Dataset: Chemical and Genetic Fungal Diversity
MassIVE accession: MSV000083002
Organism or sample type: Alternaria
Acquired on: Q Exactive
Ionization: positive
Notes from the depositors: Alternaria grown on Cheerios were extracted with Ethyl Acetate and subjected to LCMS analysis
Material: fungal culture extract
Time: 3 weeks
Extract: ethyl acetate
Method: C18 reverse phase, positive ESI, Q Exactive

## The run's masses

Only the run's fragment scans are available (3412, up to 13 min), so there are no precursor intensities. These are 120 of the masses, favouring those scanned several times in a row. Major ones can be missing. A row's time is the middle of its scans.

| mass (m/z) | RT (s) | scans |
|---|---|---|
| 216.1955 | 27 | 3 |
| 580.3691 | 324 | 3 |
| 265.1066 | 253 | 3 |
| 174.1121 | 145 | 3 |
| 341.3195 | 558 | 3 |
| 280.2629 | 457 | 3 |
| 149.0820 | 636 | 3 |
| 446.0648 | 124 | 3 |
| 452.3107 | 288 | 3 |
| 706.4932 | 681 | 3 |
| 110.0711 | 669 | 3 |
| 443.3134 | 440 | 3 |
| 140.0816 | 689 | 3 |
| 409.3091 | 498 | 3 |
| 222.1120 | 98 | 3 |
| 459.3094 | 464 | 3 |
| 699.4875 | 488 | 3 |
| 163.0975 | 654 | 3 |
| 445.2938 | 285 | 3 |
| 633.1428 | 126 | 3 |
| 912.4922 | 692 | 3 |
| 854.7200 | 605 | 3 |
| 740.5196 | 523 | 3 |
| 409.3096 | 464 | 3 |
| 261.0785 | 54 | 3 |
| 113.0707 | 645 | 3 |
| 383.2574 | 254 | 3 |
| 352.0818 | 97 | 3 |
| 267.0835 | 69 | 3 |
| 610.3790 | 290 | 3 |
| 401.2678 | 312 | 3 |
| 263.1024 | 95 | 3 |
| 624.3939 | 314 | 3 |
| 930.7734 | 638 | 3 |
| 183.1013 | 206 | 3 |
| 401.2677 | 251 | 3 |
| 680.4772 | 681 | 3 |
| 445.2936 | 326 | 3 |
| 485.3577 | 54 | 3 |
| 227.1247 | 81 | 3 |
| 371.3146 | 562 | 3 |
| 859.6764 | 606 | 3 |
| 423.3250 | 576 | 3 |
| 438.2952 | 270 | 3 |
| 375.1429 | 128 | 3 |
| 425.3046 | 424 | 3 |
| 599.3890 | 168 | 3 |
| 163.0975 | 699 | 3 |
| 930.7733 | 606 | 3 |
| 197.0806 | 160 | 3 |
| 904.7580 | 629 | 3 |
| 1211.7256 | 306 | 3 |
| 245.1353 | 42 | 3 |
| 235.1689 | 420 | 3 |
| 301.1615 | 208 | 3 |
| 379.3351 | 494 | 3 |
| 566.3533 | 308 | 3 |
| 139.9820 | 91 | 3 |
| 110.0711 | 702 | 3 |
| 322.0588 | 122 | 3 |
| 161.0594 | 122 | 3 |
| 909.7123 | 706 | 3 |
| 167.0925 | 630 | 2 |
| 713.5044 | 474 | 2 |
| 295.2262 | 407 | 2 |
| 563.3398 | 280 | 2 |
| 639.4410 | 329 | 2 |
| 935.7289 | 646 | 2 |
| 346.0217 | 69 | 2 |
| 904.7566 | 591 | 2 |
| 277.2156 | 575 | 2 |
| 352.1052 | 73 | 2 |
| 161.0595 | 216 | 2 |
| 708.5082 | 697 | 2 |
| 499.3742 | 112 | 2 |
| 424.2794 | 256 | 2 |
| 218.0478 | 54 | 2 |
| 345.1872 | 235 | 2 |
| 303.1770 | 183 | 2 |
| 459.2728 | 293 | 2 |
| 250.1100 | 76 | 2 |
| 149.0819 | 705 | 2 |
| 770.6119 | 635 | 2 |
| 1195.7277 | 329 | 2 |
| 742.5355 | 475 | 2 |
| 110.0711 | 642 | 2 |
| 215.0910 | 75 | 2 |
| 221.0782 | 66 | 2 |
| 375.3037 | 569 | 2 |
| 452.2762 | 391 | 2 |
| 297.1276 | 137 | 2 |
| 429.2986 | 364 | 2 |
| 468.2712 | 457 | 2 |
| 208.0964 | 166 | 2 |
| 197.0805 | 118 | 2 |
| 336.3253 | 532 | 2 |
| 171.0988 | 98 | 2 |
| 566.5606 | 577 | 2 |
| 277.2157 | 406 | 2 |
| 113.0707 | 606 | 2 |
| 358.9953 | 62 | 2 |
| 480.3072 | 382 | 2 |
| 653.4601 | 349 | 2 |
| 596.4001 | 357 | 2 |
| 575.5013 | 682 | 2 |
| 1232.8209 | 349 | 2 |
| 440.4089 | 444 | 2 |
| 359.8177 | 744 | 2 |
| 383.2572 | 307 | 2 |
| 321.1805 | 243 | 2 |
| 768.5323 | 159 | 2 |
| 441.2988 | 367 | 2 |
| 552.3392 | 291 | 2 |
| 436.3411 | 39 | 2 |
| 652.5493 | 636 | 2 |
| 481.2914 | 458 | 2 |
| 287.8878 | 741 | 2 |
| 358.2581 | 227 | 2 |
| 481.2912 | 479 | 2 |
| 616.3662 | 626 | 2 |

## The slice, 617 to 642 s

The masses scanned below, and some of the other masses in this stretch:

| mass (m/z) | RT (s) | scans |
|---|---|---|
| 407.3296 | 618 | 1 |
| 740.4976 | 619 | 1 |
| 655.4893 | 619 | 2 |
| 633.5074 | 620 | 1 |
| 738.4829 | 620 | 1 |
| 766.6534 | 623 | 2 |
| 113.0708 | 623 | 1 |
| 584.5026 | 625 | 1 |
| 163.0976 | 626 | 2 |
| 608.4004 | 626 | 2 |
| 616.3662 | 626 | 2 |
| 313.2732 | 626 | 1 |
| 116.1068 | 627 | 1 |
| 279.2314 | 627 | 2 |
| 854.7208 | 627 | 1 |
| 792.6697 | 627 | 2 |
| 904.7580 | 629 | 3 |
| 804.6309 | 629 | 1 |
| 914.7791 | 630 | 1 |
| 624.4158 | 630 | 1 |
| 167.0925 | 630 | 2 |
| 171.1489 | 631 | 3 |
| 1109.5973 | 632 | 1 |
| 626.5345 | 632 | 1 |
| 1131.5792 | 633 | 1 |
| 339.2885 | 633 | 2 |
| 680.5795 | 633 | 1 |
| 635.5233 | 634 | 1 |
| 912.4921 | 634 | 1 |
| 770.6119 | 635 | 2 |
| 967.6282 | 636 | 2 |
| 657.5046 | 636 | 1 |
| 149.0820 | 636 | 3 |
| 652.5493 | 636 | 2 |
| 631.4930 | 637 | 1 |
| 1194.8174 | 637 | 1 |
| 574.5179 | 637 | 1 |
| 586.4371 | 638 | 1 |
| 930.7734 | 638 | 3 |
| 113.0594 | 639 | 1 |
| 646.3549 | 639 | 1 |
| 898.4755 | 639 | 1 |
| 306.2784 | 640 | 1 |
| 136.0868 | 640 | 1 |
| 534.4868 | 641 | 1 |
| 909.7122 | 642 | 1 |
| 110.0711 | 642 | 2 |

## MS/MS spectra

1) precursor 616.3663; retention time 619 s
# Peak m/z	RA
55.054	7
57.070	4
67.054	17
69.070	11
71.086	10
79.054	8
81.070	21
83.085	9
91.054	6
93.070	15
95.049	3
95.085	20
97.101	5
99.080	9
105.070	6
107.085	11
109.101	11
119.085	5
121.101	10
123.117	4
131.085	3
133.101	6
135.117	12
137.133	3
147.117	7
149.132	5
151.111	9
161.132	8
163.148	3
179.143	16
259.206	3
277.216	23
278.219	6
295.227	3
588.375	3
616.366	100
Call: Likely formula C30H51N5O7 ([M+Na]+, ion C30H51N5NaO7+). (p = 0.91). Likely class: Peptidomimetics. This ion alone may not settle the call.
Assigned peaks: 616.366 C30H51N5NaO7+ precursor; 295.227 C18H31O3+; 277.216 C18H29O2+; 259.206 C18H27O+; 179.143 C12H19O+; 163.148 C12H19+; 161.132 C12H17+; 151.111 C10H15O+; 149.132 C11H17+; 147.117 C11H15+; 137.133 C10H17+; 135.117 C10H15+; 133.101 C10H13+; 131.085 C10H11+; 123.117 C9H15+; 121.101 C9H13+; 119.085 C9H11+; 109.101 C8H13+; 107.085 C8H11+; 105.070 C8H9+; 99.080 C6H11O+; 97.101 C7H13+; 95.085 C7H11+; 95.049 C6H7O+; 93.070 C7H9+; 91.054 C7H7+; 83.085 C6H11+; 81.070 C6H9+; 79.054 C6H7+; 71.086 C5H11+; 69.070 C5H9+; 67.054 C5H7+; 57.070 C4H9+; 55.054 C4H7+

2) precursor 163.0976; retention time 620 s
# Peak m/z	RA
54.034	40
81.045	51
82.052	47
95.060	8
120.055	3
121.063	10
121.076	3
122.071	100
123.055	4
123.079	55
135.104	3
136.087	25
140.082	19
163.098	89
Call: Composition C8H11N4+; not identified further. (p = 1.00).
Assigned peaks: 163.098 C8H11N4+ precursor; 136.087 C7H10N3+ (HCN lost); 123.079 C6H9N3+•; 122.071 C6H8N3+ (C2H3N lost); 121.063 C6H7N3+•; 95.060 C5H7N2+ (C3H4N2 lost); 81.045 C4H5N2+ (C4H6N2 lost); 54.034 C3H4N+ (C5H7N3 lost)

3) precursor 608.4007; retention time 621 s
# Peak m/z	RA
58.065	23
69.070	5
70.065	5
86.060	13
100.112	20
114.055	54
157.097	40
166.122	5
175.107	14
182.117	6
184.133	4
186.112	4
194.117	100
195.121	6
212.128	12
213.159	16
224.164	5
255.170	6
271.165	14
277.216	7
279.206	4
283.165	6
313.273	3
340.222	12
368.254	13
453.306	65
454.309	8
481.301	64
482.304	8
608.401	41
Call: Likely formula C31H53N5O7 ([M+H]+, ion C31H54N5O7+). (p = 1.00). Likely class: Peptidomimetics.
Candidates for C31H53N5O7 [M+H]+, with the chance of each: CCC(C)C1NC(=O)C2CCCN2C(=O)C(C(C)CC)OC(=O)CCNC(=O)C(C)N(C)C(=O)C(C(C)CC)N(C)C1=O 7%; CCC(C)C1N=C(O)C2CCCN2C(=O)C(CC(C)C)OC(=O)CCN=C(O)C(C)N(C)C(=O)C(C(C)CC)N(C)C1=O 6%; other 87%
Assigned peaks: 608.401 C31H54N5O7+ precursor; 481.301 C24H41N4O6+ (C7H13NO lost); 453.306 C23H41N4O5+ (C8H13NO2 lost); 368.254 C19H34N3O4+; 340.222 C17H30N3O4+; 283.165 C14H23N2O4+; 277.216 C18H29O2+; 271.165 C13H23N2O4+; 255.170 C13H23N2O3+; 224.164 C13H22NO2+; 213.159 C11H21N2O2+; 212.128 C11H18NO3+; 194.117 C11H16NO2+; 186.112 C9H16NO3+; 182.117 C10H16NO2+; 175.107 C7H15N2O3+; 166.122 C10H16NO+; 157.097 C7H13N2O2+; 114.055 C5H8NO2+; 100.112 C6H14N+; 86.060 C4H8NO+; 70.065 C4H8N+; 69.070 C5H9+; 58.065 C3H8N+

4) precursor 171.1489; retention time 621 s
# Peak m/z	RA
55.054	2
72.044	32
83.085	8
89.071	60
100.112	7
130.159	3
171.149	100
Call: [M+H]+ of C9H18N2O; best candidate, uncertain: 3-Cyclohexyl-1,1-dimethylurea, CN(C)C(=O)NC1CCCCC1. (p = 0.53).
Candidates for C9H18N2O [M+H]+, with the chance of each: 3-Cyclohexyl-1,1-dimethylurea, CN(C)C(=O)NC1CCCCC1 53%; other 47%
Assigned peaks: 171.149 C9H19N2O+ precursor; 100.112 C6H14N+ (C3H5NO lost); 89.071 C3H9N2O+ (C6H10 lost); 83.085 C6H11+ (C3H8N2O lost); 72.044 C3H6NO+ (C6H13N lost)

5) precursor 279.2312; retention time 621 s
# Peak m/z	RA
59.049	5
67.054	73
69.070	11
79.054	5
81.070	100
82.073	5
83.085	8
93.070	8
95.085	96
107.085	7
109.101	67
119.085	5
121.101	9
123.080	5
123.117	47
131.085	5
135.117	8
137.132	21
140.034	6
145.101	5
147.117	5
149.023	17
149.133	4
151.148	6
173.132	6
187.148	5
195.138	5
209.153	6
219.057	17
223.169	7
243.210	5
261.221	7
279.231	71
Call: Composition C18H31O2+; not identified further. (p = 1.00). Likely class: Fatty Acyls.
Assigned peaks: 279.231 C18H31O2+ precursor; 261.221 C18H29O+ (H2O lost); 243.210 C18H27+ (2 H2O lost); 223.169 C14H23O2+ (C4H8 lost); 209.153 C13H21O2+ (C5H10 lost); 195.138 C12H19O2+ (C6H12 lost); 151.148 C11H19+ (C7H12O2 lost); 149.133 C11H17+ (C7H14O2 lost); 147.117 C11H15+ (C7H16O2 lost); 145.101 C11H13+; 137.132 C10H17+ (C8H14O2 lost); 135.117 C10H15+ (C8H16O2 lost); 131.085 C10H11+; 123.117 C9H15+ (C9H16O2 lost); 123.080 C8H11O+ (C10H20O lost); 121.101 C9H13+ (C9H18O2 lost); 119.085 C9H11+ (C9H20O2 lost); 109.101 C8H13+ (C10H18O2 lost); 107.085 C8H11+ (C10H20O2 lost); 95.085 C7H11+ (C11H20O2 lost); 93.070 C7H9+ (C11H22O2 lost); 83.085 C6H11+ (C12H20O2 lost); 81.070 C6H9+ (C12H22O2 lost); 79.054 C6H7+; 69.070 C5H9+; 67.054 C5H7+; 59.049 C3H7O+

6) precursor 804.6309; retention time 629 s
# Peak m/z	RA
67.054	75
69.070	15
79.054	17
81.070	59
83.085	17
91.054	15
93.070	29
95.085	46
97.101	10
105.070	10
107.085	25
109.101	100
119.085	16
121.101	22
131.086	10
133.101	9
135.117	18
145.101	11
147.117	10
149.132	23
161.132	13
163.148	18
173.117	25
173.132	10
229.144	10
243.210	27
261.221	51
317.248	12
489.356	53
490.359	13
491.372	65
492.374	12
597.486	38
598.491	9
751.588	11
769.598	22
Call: Ion formula probably C48H86NO8+.
Assigned peaks: 769.598 C48H81O7+ (H2O + NH3 lost); 751.588 C48H79O6+ (2 H2O + NH3 lost); 597.486 C39H65O4+; 491.372 C30H51O5+; 489.356 C30H49O5+; 317.248 C21H33O2+; 261.221 C18H29O+; 243.210 C18H27+; 229.144 C12H21O4+; 173.132 C13H17+; 173.117 C9H17O3+; 163.148 C12H19+; 161.132 C12H17+; 149.132 C11H17+; 147.117 C11H15+; 145.101 C11H13+; 135.117 C10H15+; 133.101 C10H13+; 131.086 C10H11+; 121.101 C9H13+; 119.085 C9H11+; 109.101 C8H13+; 107.085 C8H11+; 105.070 C8H9+; 97.101 C7H13+; 95.085 C7H11+; 93.070 C7H9+; 91.054 C7H7+; 83.085 C6H11+; 81.070 C6H9+; 79.054 C6H7+; 69.070 C5H9+; 67.054 C5H7+

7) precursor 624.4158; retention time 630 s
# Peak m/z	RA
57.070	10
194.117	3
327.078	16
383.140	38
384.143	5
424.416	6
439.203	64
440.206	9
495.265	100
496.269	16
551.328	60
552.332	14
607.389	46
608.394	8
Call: Ion formula probably C38H59NO4P+. (p = 0.64).
Candidates for C38H55O4P [M+NH4]+, with the chance of each: CC(C)(C)c1ccc(OP(=O)(Oc2ccc(C(C)(C)C)cc2C(C)(C)C)Oc2ccc(C(C)(C)C)cc2C(C)(C)C)cc1 (in silico) 17%; other 83%
Assigned peaks: 607.389 C38H56O4P+ (NH3 lost); 551.328 C34H48O4P+ (C4H11N lost); 495.265 C30H40O4P+ (C8H19N lost); 439.203 C26H32O4P+ (C12H27N lost); 383.140 C22H24O4P+; 327.078 C18H16O4P+; 57.070 C4H9+

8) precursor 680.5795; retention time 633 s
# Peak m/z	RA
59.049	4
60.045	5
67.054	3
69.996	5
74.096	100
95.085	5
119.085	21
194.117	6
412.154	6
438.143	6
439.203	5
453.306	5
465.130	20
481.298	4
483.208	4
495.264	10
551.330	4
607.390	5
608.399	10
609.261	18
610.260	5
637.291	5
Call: Composition C41H78NO6+; not identified further. (p = 0.90). Likely class: Glycerolipids. This scan alone may not settle the call.
Assigned peaks: 194.117 C11H16NO2+; 119.085 C9H11+; 95.085 C7H11+

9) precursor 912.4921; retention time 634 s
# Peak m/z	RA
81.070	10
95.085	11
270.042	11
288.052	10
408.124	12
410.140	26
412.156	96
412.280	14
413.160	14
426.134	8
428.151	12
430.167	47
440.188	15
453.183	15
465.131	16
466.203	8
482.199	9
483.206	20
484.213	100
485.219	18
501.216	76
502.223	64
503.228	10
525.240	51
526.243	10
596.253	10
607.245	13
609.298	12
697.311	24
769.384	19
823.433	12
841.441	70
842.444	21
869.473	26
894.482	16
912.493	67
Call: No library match. No formula scored well. Losses from the precursor: H2O to 894.482. Small ions: 95.085 C7H11+, 81.070 C6H9+.

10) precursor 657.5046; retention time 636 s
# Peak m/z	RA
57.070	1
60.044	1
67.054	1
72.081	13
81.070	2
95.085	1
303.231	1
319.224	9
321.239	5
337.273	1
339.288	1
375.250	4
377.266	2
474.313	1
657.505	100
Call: Likely formula C39H70O6 ([M+Na]+, ion C39H70NaO6+). This scan alone may not settle the call. (p = 0.83).
Assigned peaks: 657.505 C39H70NaO6+ precursor; 377.266 C21H38NaO4+; 375.250 C21H36NaO4+; 339.288 C21H39O3+; 337.273 C21H37O3+; 321.239 C18H34NaO3+; 319.224 C18H32NaO3+; 303.231 C20H31O2+; 95.085 C7H11+; 81.070 C6H9+; 67.054 C5H7+; 57.070 C4H9+

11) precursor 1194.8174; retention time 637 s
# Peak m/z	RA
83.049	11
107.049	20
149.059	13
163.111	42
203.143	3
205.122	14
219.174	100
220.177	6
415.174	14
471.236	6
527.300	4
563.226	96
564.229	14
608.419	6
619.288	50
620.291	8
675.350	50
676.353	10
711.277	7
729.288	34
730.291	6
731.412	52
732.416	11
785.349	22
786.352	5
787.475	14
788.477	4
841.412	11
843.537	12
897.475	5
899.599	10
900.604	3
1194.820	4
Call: [M+NH4]+ of C73H108O12, probably Antioxidant 1010, CC(C)(C)c1cc(CCC(=O)OCC(COC(=O)CCc2cc(C(C)(C)C)c(O)c(C(C)(C)C)c2)(COC(=O)CCc2cc(C(C)(C)C)c(O)c(C(C)(C)C)c2)COC(=O)CCc2cc(C(C)(C)C)c(O)c(C(C)(C)C)c2)cc(C(C)(C)C)c1O. (p = 0.84).
Candidates for C73H108O12 [M+NH4]+, with the chance of each: Antioxidant 1010, CC(C)(C)c1cc(CCC(=O)OCC(COC(=O)CCc2cc(C(C)(C)C)c(O)c(C(C)(C)C)c2)(COC(=O)CCc2cc(C(C)(C)C)c(O)c(C(C)(C)C)c2)COC(=O)CCc2cc(C(C)(C)C)c(O)c(C(C)(C)C)c2)cc(C(C)(C)C)c1O 84%; other 16%
Assigned peaks: 1194.820 C73H112NO12+ precursor; 899.599 C56H83O9+; 897.475 C53H69O12+; 843.537 C52H75O9+; 841.412 C49H61O12+; 787.475 C48H67O9+; 785.349 C45H53O12+; 731.412 C44H59O9+; 729.288 C41H45O12+; 675.350 C40H51O9+; 471.236 C27H35O7+; 415.174 C23H27O7+; 219.174 C15H23O+; 205.122 C13H17O2+; 163.111 C11H15O+; 149.059 C9H9O2+; 107.049 C7H7O+ hydroxybenzyl; 83.049 C5H7O+

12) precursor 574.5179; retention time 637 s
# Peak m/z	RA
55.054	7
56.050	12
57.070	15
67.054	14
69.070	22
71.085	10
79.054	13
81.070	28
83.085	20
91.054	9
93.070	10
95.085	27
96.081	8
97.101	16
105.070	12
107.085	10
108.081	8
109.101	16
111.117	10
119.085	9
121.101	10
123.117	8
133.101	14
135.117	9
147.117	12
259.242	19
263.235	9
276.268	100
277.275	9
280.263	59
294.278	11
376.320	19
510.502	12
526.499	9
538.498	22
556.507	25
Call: Probably Cer 37:4;O2, C37H67NO3, as [M+H]+. (p = 0.79).
Assigned peaks: 556.507 C37H66NO2+ (H2O lost); 538.498 C37H64NO+ (2 H2O lost); 510.502 C36H64N+ (CH2O2 + H2O lost); 376.320 C24H42NO2+ (C13H26O lost); 294.278 C19H36NO+; 280.263 C18H34NO+; 276.268 C19H34N+; 259.242 C19H31+; 147.117 C11H15+; 135.117 C10H15+; 133.101 C10H13+; 123.117 C9H15+; 121.101 C9H13+; 119.085 C9H11+; 111.117 C8H15+; 109.101 C8H13+; 108.081 C7H10N+; 107.085 C8H11+; 105.070 C8H9+; 97.101 C7H13+; 96.081 C6H10N+; 95.085 C7H11+; 93.070 C7H9+; 91.054 C7H7+; 83.085 C6H11+; 81.070 C6H9+; 79.054 C6H7+; 71.085 C5H11+; 69.070 C5H9+; 67.054 C5H7+; 57.070 C4H9+; 56.050 C3H6N+; 55.054 C4H7+

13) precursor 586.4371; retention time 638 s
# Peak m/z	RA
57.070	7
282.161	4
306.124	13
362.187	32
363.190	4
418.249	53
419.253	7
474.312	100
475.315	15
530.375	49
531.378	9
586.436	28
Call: Likely formula C36H60NO3P ([M+H]+, ion C36H61NO3P+). (p = 0.83). Likely class: Benzene and substituted derivatives.
Candidates for C36H60NO3P [M+H]+, with the chance of each: CCCCN(CCCC)P(=O)(Oc1ccc(C(C)(C)C)cc1C(C)(C)C)Oc1ccc(C(C)(C)C)cc1C(C)(C)C (in silico) 11%; CC(C)(C)c1cc(C(C)(C)C)c(OP(N)(=O)Oc2c(C(C)(C)C)cc(C(C)(C)C)cc2C(C)(C)C)c(C(C)(C)C)c1 (in silico) 3%; other 86%
Assigned peaks: 586.436 C36H61NO3P+ precursor; 530.375 C32H53NO3P+ (C4H8 lost); 474.312 C28H45NO3P+ (C8H16 lost); 418.249 C24H37NO3P+ (C12H24 lost); 362.187 C20H29NO3P+; 306.124 C16H21NO3P+; 57.070 C4H9+

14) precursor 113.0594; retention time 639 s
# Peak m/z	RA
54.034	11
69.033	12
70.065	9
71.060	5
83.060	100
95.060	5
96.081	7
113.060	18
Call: Composition C6H9O2+; not identified further. Possibly formed in the source. Some main peaks are unassigned, so the spectrum may be mixed.

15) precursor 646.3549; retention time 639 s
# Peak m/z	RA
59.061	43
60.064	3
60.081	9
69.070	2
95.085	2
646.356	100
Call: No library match. No formula scored well. Small ions: 60.081 C3H10N+, 59.061 C2H7N2+.

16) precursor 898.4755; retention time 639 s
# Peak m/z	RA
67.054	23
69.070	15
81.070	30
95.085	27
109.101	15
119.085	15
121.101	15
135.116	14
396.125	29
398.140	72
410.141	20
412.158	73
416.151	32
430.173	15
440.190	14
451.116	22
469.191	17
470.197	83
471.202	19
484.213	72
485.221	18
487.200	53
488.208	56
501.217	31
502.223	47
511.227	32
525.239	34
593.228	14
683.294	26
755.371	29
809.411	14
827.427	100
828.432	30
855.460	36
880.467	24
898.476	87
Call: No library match. No formula scored well. Losses from the precursor: H2O to 880.467. Small ions: 135.116 C10H15+, 121.101 C9H13+, 119.085 C9H11+, 109.101 C8H13+, 95.085 C7H11+, 81.070 C6H9+, 69.070 C5H9+, 67.054 C5H7+.

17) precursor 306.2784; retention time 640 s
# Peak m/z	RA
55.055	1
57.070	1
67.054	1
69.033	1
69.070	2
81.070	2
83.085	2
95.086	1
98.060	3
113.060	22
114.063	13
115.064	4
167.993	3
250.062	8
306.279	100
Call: Ion formula probably C20H36NO+. Possibly formed in the source.

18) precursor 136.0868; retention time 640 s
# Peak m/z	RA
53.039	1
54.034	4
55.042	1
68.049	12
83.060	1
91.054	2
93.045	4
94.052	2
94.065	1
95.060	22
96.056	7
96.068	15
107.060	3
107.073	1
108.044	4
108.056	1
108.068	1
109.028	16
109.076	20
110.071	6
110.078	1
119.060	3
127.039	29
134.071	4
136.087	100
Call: Composition C7H10N3+; not identified further. (p = 1.00).
Assigned peaks: 136.087 C7H10N3+ precursor; 119.060 C7H7N2+ (NH3 lost); 110.071 C5H8N3+ (C2H2 lost); 109.076 C6H9N2+ (HCN lost); 107.060 C6H7N2+ (CH3N lost); 96.056 C4H6N3+ (C3H4 lost); 95.060 C5H7N2+ (C2H3N lost); 94.065 C6H8N+ (CH2N2 lost); 93.045 C5H5N2+ (C2H5N lost); 68.049 C4H6N+ (C3H4N2 lost); 54.034 C3H4N+ (C4H6N2 lost); 53.039 C4H5+ (C3H5N3 lost)

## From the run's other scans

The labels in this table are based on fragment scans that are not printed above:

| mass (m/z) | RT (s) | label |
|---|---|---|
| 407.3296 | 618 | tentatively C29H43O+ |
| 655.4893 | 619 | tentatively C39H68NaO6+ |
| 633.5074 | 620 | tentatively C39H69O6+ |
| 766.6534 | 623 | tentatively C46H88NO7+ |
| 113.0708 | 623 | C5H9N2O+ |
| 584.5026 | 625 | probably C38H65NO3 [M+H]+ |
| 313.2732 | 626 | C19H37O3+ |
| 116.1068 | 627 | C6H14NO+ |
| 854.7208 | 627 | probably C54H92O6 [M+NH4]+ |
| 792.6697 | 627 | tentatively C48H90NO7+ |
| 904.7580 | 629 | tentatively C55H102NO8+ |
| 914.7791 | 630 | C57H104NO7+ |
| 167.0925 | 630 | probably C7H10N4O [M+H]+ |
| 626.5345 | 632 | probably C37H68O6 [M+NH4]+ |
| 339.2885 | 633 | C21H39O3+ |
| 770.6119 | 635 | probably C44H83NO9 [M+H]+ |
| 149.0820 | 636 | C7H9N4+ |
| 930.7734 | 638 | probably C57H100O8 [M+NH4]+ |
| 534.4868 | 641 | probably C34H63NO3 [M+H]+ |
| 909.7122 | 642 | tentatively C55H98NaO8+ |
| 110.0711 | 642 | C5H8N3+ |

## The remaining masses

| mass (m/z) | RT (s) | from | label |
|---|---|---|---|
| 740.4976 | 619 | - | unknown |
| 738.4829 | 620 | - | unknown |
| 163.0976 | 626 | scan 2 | C8H11N4+ |
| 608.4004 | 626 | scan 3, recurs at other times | probably C31H53N5O7 [M+H]+ (perhaps background, or a peak's tail) |
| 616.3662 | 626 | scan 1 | probably C30H51N5O7 [M+Na]+ |
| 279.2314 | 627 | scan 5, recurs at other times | C18H31O2+ (perhaps background, or a peak's tail) |
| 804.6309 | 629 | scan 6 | tentatively C48H86NO8+ |
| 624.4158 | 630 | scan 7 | tentatively C38H59NO4P+ |
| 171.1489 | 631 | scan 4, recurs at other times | tentatively 3-Cyclohexyl-1,1-dimethylurea, C9H18N2O [M+H]+ (perhaps background, or a peak's tail) |
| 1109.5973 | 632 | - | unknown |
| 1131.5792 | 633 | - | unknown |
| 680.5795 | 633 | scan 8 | probably C41H78NO6+ |
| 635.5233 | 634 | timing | probably [M+H]+ of the molecule that gives 657.5046 (C39H70O6) |
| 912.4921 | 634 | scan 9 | unknown |
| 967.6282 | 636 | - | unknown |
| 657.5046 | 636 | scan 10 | probably C39H70O6 [M+Na]+ |
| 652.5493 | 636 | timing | probably [M+NH4]+ of the molecule that gives 657.5046 (C39H70O6) |
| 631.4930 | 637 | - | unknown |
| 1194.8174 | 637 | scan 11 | likely Antioxidant 1010, C73H108O12 [M+NH4]+, usually a lab contaminant |
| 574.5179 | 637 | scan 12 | likely Cer 37:4;O2, C37H67NO3 [M+H]+ |
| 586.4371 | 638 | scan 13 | probably C36H60NO3P [M+H]+ |
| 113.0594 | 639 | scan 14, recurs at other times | probably C6H9O2+ (the spectrum may be mixed) (perhaps background, or a peak's tail) |
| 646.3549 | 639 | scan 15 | unknown |
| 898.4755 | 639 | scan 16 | unknown |
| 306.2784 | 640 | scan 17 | tentatively C20H36NO+ |
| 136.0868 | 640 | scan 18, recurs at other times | C7H10N3+ (perhaps background, or a peak's tail) |

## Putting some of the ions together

- At 636 s, 3 masses probably come from one molecule, C39H70O6: 657.5046 [M+Na]+, 635.5233 [M+H]+ and 652.5493 [M+NH4]+.